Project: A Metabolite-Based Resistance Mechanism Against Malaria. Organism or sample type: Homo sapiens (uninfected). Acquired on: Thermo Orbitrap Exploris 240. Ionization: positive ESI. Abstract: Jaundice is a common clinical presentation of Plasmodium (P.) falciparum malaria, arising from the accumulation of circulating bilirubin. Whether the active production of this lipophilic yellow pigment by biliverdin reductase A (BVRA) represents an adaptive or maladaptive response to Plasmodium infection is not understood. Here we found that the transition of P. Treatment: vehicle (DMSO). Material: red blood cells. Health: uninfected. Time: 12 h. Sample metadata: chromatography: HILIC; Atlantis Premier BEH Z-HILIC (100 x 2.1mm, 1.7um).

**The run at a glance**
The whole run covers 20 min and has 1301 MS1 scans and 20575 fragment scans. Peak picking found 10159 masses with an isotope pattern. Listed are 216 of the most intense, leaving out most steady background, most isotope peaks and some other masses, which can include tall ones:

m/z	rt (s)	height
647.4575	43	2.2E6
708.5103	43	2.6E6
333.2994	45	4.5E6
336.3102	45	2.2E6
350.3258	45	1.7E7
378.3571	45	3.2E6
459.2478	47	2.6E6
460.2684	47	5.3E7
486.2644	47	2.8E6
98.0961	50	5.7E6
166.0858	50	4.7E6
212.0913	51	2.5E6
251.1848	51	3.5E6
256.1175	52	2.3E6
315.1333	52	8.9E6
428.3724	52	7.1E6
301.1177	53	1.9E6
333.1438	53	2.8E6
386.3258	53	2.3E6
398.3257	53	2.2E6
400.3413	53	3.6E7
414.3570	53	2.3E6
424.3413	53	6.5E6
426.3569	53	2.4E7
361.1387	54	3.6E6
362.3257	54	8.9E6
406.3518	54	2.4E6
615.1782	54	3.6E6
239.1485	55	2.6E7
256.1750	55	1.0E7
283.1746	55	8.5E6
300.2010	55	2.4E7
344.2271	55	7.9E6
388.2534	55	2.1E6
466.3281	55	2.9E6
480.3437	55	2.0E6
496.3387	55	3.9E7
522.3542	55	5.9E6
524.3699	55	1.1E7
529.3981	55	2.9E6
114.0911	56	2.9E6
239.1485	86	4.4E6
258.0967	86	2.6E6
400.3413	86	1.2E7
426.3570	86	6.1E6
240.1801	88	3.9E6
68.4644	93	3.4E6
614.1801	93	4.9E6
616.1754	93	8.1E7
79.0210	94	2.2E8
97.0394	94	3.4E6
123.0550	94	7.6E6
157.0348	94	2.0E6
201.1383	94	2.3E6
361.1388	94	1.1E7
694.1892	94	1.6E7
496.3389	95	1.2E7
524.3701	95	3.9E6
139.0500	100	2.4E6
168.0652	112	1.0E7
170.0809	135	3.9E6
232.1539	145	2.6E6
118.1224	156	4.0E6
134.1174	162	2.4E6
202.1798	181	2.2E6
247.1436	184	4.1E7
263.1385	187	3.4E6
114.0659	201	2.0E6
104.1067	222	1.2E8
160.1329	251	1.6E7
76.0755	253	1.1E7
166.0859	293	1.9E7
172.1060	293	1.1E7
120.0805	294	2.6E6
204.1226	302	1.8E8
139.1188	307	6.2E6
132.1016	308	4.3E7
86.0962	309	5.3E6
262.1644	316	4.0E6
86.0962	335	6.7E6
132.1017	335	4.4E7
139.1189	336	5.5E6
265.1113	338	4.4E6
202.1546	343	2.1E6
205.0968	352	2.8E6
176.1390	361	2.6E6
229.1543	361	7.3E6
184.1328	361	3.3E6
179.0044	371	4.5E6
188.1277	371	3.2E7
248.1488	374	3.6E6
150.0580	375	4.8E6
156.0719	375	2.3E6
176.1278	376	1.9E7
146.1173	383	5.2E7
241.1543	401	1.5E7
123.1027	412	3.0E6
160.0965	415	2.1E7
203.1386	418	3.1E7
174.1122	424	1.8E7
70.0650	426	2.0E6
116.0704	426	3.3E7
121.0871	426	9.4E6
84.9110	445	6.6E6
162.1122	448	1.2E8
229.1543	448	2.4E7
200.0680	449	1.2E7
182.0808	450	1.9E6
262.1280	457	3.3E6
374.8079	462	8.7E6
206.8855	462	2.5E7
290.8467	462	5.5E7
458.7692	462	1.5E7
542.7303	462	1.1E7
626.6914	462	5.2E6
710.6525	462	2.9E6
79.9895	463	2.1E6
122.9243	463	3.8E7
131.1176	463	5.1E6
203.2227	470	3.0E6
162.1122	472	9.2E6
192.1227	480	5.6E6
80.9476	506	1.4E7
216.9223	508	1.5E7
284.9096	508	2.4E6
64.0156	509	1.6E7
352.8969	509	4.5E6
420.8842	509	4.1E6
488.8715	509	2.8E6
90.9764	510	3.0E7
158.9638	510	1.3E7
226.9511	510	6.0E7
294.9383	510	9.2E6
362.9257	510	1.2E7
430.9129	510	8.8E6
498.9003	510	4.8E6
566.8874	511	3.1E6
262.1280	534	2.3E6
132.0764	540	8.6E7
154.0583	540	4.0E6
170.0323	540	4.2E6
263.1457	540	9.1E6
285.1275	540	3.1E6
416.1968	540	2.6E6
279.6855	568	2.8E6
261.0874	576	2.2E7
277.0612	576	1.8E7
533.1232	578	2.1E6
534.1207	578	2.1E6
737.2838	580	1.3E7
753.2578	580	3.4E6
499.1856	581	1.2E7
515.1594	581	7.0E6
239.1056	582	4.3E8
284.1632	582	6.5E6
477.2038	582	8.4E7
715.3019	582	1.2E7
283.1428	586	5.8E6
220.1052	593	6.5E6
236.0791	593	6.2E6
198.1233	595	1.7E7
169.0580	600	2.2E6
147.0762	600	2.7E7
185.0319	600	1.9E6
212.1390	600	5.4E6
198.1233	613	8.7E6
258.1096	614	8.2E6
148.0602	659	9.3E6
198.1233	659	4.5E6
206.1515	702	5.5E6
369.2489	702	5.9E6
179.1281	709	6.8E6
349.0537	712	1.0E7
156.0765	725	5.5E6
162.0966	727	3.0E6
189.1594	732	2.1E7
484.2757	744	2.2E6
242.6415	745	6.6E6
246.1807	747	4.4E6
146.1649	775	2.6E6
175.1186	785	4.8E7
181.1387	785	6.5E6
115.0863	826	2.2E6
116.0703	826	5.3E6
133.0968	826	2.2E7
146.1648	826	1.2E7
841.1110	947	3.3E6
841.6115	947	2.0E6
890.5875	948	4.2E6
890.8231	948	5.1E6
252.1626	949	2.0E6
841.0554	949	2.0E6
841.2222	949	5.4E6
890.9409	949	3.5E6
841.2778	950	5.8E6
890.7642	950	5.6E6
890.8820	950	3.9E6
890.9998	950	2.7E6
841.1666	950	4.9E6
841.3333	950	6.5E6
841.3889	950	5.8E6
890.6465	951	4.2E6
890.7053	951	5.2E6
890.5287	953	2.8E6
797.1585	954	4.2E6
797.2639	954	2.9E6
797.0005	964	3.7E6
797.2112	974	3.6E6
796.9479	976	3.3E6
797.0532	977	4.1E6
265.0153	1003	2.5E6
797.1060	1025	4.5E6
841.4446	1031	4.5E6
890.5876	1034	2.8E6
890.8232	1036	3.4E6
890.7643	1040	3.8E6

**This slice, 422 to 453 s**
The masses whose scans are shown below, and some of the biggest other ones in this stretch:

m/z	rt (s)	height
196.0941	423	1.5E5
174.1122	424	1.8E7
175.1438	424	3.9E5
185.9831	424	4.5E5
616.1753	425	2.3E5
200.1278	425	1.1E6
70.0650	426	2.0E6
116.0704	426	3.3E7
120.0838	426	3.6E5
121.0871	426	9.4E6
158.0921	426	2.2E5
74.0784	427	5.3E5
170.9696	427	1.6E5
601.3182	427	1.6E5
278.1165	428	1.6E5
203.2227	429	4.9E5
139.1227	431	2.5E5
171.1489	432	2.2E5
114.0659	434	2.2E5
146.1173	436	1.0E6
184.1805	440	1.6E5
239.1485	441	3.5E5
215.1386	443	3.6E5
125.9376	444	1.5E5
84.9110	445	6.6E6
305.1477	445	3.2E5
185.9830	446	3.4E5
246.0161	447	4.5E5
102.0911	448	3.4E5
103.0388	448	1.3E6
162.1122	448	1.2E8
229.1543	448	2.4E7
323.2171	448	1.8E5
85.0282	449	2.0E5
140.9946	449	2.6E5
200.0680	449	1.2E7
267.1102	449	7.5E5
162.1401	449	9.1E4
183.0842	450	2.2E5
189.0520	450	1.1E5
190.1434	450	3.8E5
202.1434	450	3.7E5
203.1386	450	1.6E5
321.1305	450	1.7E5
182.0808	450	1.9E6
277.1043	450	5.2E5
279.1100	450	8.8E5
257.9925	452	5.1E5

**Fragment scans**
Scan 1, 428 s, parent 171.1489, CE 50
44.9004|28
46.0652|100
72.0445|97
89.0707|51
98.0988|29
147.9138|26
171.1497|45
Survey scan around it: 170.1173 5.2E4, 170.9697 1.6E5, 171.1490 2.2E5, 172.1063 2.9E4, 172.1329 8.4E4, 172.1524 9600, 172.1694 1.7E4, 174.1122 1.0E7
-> [M+H]+ of C9H18N2O, probably 3-Cyclohexyl-1,1-dimethylurea, CN(C)C(=O)NC1CCCCC1. Likely class: Organic carbonic acids and derivatives.
Possible structures for C9H18N2O [M+H]+ (probability): 3-Cyclohexyl-1,1-dimethylurea, CN(C)C(=O)NC1CCCCC1 (87%); not listed (13%)
Annotated peaks: 46.0652 = C2H8N+; 72.0445 = C3H6NO+; 89.0707 = C3H9N2O+; 171.1497 = C9H19N2O+ precursor

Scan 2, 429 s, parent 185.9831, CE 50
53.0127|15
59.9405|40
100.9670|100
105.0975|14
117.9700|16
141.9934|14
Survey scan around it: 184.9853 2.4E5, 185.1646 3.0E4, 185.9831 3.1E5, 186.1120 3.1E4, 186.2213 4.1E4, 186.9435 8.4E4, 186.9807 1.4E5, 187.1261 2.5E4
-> Reads as inorganic or metal-containing ion.

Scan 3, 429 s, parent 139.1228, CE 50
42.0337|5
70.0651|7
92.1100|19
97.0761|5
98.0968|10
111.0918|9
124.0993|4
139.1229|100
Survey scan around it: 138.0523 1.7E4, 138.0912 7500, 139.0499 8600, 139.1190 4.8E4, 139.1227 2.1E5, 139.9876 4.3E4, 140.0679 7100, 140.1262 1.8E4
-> Ion formula C8H15N2+; adduct and structure open.
Annotated peaks: 42.0337 = C2H4N+; 70.0651 = C4H8N+; 97.0761 = C5H9N2+; 98.0968 = C6H12N+; 111.0918 = C6H11N2+; 139.1229 = C8H15N2+ precursor

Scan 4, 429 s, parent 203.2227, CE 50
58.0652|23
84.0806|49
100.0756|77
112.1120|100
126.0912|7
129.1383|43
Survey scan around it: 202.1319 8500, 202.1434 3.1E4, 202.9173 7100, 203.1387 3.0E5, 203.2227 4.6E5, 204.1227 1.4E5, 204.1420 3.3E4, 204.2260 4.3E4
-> [M+H]+ of C10H26N4, probably Spermine, NCCCNCCCCNCCCN.

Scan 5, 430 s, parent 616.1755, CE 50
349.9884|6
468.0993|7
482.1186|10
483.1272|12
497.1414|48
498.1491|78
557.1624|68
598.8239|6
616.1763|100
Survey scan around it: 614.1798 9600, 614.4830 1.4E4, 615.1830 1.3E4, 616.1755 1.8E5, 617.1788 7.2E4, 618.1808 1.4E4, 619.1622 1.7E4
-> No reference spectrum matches. Ranked ion formulas (unconfirmed): C28H30N3O13+ 0.19.

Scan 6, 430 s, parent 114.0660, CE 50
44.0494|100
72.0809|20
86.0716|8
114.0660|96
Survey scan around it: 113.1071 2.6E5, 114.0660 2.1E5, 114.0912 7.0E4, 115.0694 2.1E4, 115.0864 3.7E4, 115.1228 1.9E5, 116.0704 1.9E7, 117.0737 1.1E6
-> [M+H]+ of C4H7N3O, probably Creatinine, CN1CC(=O)NC1=N. Likely class: Carboxylic acids and derivatives.
Possible structures for C4H7N3O [M+H]+ (probability): Creatinine, CN1CC(=O)NC1=N (87%); not listed (13%)
Annotated peaks: 44.0494 = C2H6N+; 86.0716 = C3H8N3+; 114.0660 = C4H8N3O+ precursor

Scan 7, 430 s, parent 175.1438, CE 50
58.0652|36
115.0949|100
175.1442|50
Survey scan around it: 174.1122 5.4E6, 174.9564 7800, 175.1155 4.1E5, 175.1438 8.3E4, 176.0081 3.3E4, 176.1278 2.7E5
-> Ion formula C8H19N2O2+; adduct and structure open. A better scan would help confirm this. The spectrum may be mixed.

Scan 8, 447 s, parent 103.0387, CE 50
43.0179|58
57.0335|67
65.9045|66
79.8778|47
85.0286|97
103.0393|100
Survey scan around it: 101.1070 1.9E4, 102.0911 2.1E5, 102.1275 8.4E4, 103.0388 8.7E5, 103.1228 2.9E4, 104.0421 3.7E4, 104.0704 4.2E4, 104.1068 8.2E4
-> Ion formula C4H7O3+; adduct and structure open. Possibly formed in the source.
Annotated peaks: 43.0179 = C2H3O+; 57.0335 = C3H5O+; 85.0286 = C4H5O2+; 103.0393 = C4H7O3+ precursor

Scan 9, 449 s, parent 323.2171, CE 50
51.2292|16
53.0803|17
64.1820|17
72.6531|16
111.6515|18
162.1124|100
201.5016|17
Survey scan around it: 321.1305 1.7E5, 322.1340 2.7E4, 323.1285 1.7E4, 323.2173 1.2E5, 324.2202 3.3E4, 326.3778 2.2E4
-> Ion formula C14H31N2O6+; adduct and structure open. A better scan would help confirm this. Some main peaks are unassigned, so the spectrum may be mixed.

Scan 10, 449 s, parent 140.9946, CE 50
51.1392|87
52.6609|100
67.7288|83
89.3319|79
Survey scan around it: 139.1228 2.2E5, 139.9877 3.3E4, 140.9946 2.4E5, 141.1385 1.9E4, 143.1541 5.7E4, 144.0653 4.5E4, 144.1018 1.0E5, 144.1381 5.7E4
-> Comes out with scan 8, and together they fit one molecule, C4H6O3, as [M+H]+ there and [M+K]+ here. The ion is then C4H6KO3+.

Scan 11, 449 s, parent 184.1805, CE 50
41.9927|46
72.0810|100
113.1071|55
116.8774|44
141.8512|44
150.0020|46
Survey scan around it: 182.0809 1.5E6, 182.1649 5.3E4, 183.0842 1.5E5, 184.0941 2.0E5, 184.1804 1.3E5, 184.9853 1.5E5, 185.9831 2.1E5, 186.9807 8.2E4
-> Ion formula C10H22N3+; adduct and structure open. Some main peaks are unassigned, so the spectrum may be mixed. The spectrum may be mixed.

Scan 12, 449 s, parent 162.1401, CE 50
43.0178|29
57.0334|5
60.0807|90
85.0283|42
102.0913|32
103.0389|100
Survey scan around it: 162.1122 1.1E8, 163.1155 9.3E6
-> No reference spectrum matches. No confident formula. The spectrum may be mixed.

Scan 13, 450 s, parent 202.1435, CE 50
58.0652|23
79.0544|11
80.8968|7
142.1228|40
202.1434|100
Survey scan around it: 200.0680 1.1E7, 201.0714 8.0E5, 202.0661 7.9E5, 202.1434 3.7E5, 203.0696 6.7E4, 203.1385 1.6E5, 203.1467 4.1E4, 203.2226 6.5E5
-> Likely formula C10H19NO3 ([M+H]+, ion C10H20NO3+). Likely class: Carboxylic acids and derivatives. The spectrum may be mixed.
Annotated peaks: 58.0652 = C3H8N+; 79.0544 = C6H7+; 142.1228 = C8H16NO+; 202.1434 = C10H20NO3+ precursor

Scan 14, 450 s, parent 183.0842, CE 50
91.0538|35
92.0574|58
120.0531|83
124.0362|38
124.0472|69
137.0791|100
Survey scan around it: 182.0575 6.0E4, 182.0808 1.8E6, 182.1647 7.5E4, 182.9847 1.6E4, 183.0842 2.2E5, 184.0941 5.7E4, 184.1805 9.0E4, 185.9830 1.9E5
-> Ion formula C9H12NO3+; adduct and structure open. What was isolated is the M+1 isotope of that ion.

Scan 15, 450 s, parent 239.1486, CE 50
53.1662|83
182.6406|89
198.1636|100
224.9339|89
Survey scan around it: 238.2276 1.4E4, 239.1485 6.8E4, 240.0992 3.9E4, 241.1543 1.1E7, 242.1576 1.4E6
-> Ion formula C10H23O6+; adduct and structure open. A better scan would help confirm this. Some main peaks are unassigned, so the spectrum may be mixed.

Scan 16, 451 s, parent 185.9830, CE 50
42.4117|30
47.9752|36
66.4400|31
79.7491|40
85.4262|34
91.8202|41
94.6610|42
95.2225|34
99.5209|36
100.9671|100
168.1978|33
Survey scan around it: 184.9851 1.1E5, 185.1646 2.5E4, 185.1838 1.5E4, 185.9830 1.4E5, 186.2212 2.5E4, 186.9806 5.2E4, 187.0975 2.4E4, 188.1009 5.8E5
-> Reads as inorganic or metal-containing ion. A better scan would help confirm this.

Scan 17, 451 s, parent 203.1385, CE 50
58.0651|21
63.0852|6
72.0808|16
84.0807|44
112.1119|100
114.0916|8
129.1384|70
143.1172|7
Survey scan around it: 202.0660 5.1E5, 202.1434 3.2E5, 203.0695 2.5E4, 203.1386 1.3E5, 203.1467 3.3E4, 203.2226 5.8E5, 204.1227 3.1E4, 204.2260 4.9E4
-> Likely formula C9H18N2O3 ([M+H]+, ion C9H19N2O3+). The spectrum may be mixed.
Annotated peaks: 58.0651 = C3H8N+; 72.0808 = C4H10N+; 84.0807 = C5H10N+; 112.1119 = C7H14N+; 114.0916 = C6H12NO+; 129.1384 = C7H17N2+; 143.1172 = C7H15N2O+

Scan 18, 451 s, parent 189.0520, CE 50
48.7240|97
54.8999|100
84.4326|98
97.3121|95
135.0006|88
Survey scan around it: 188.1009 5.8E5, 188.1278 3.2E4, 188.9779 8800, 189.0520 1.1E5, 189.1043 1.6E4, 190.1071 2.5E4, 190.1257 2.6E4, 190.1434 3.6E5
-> Best ion formula, uncertain: C6H14KO4+. This ion alone may not settle the call. Some main peaks are unassigned, so the spectrum may be mixed.

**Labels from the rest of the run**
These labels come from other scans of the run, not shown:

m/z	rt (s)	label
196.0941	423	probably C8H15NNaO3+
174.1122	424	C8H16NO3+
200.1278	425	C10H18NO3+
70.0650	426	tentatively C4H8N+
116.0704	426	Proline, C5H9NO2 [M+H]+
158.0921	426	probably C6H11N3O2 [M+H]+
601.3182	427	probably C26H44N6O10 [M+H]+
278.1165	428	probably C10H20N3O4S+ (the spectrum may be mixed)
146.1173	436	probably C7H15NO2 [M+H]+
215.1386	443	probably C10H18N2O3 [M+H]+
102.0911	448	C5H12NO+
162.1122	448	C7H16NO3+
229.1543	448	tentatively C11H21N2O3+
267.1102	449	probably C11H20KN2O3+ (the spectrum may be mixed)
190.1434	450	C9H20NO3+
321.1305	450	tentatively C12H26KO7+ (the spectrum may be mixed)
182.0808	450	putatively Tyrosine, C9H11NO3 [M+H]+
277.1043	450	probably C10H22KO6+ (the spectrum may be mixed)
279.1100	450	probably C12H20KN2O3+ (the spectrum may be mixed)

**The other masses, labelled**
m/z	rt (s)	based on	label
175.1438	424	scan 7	probably C8H19N2O2+ (the spectrum may be mixed)
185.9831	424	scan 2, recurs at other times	probably an inorganic or metal-containing ion (perhaps background, or a peak's tail)
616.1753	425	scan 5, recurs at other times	no label (perhaps background, or a peak's tail)
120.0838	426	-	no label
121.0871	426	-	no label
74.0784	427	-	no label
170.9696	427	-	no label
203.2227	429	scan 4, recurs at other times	likely Spermine, C10H26N4 [M+H]+ (perhaps background, or a peak's tail)
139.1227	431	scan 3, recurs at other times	C8H15N2+ (perhaps background, or a peak's tail)
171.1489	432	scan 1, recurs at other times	likely 3-Cyclohexyl-1,1-dimethylurea, C9H18N2O [M+H]+ (perhaps background, or a peak's tail)
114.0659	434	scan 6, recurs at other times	likely Creatinine, C4H7N3O [M+H]+ (perhaps background, or a peak's tail)
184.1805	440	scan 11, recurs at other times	probably C10H22N3+ (the spectrum may be mixed) (perhaps background, or a peak's tail)
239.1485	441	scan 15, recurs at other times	probably C10H23O6+ (the spectrum may be mixed) (perhaps background, or a peak's tail)
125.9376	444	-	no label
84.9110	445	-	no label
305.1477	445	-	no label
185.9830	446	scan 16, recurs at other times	probably an inorganic or metal-containing ion (perhaps background, or a peak's tail)
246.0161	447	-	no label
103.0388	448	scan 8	C4H7O3+, which with 140.9946 and 85.0282 fits [M+H]+ of C4H6O3
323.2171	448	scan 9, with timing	probably [2M+H]+ of the molecule that gives 162.1122 (C7H15NO3)
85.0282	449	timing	probably [M+H-H2O]+ of the molecule that gives 103.0388 (C4H6O3)
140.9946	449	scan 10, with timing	probably [M+K]+ of the molecule that gives 103.0388 (C4H6O3)
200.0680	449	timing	probably [M+K]+ of the molecule that gives 162.1122 (C7H15NO3)
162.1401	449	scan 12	no label
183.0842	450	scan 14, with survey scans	probably an isotope peak of 182.0808
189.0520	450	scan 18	tentatively C6H14KO4+ (the spectrum may be mixed)
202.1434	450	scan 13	probably C10H19NO3 [M+H]+ (the spectrum may be mixed)
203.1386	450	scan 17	probably C9H18N2O3 [M+H]+ (the spectrum may be mixed)
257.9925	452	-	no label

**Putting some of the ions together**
- At 448 s, 3 masses probably come from one molecule, C4H6O3: 103.0388 [M+H]+, 140.9946 [M+K]+ and 85.0282 [M+H-H2O]+.
- At 448 s, 3 masses probably come from one molecule, C7H15NO3: 162.1122 [M+H]+, 200.0680 [M+K]+ and 323.2171 [2M+H]+.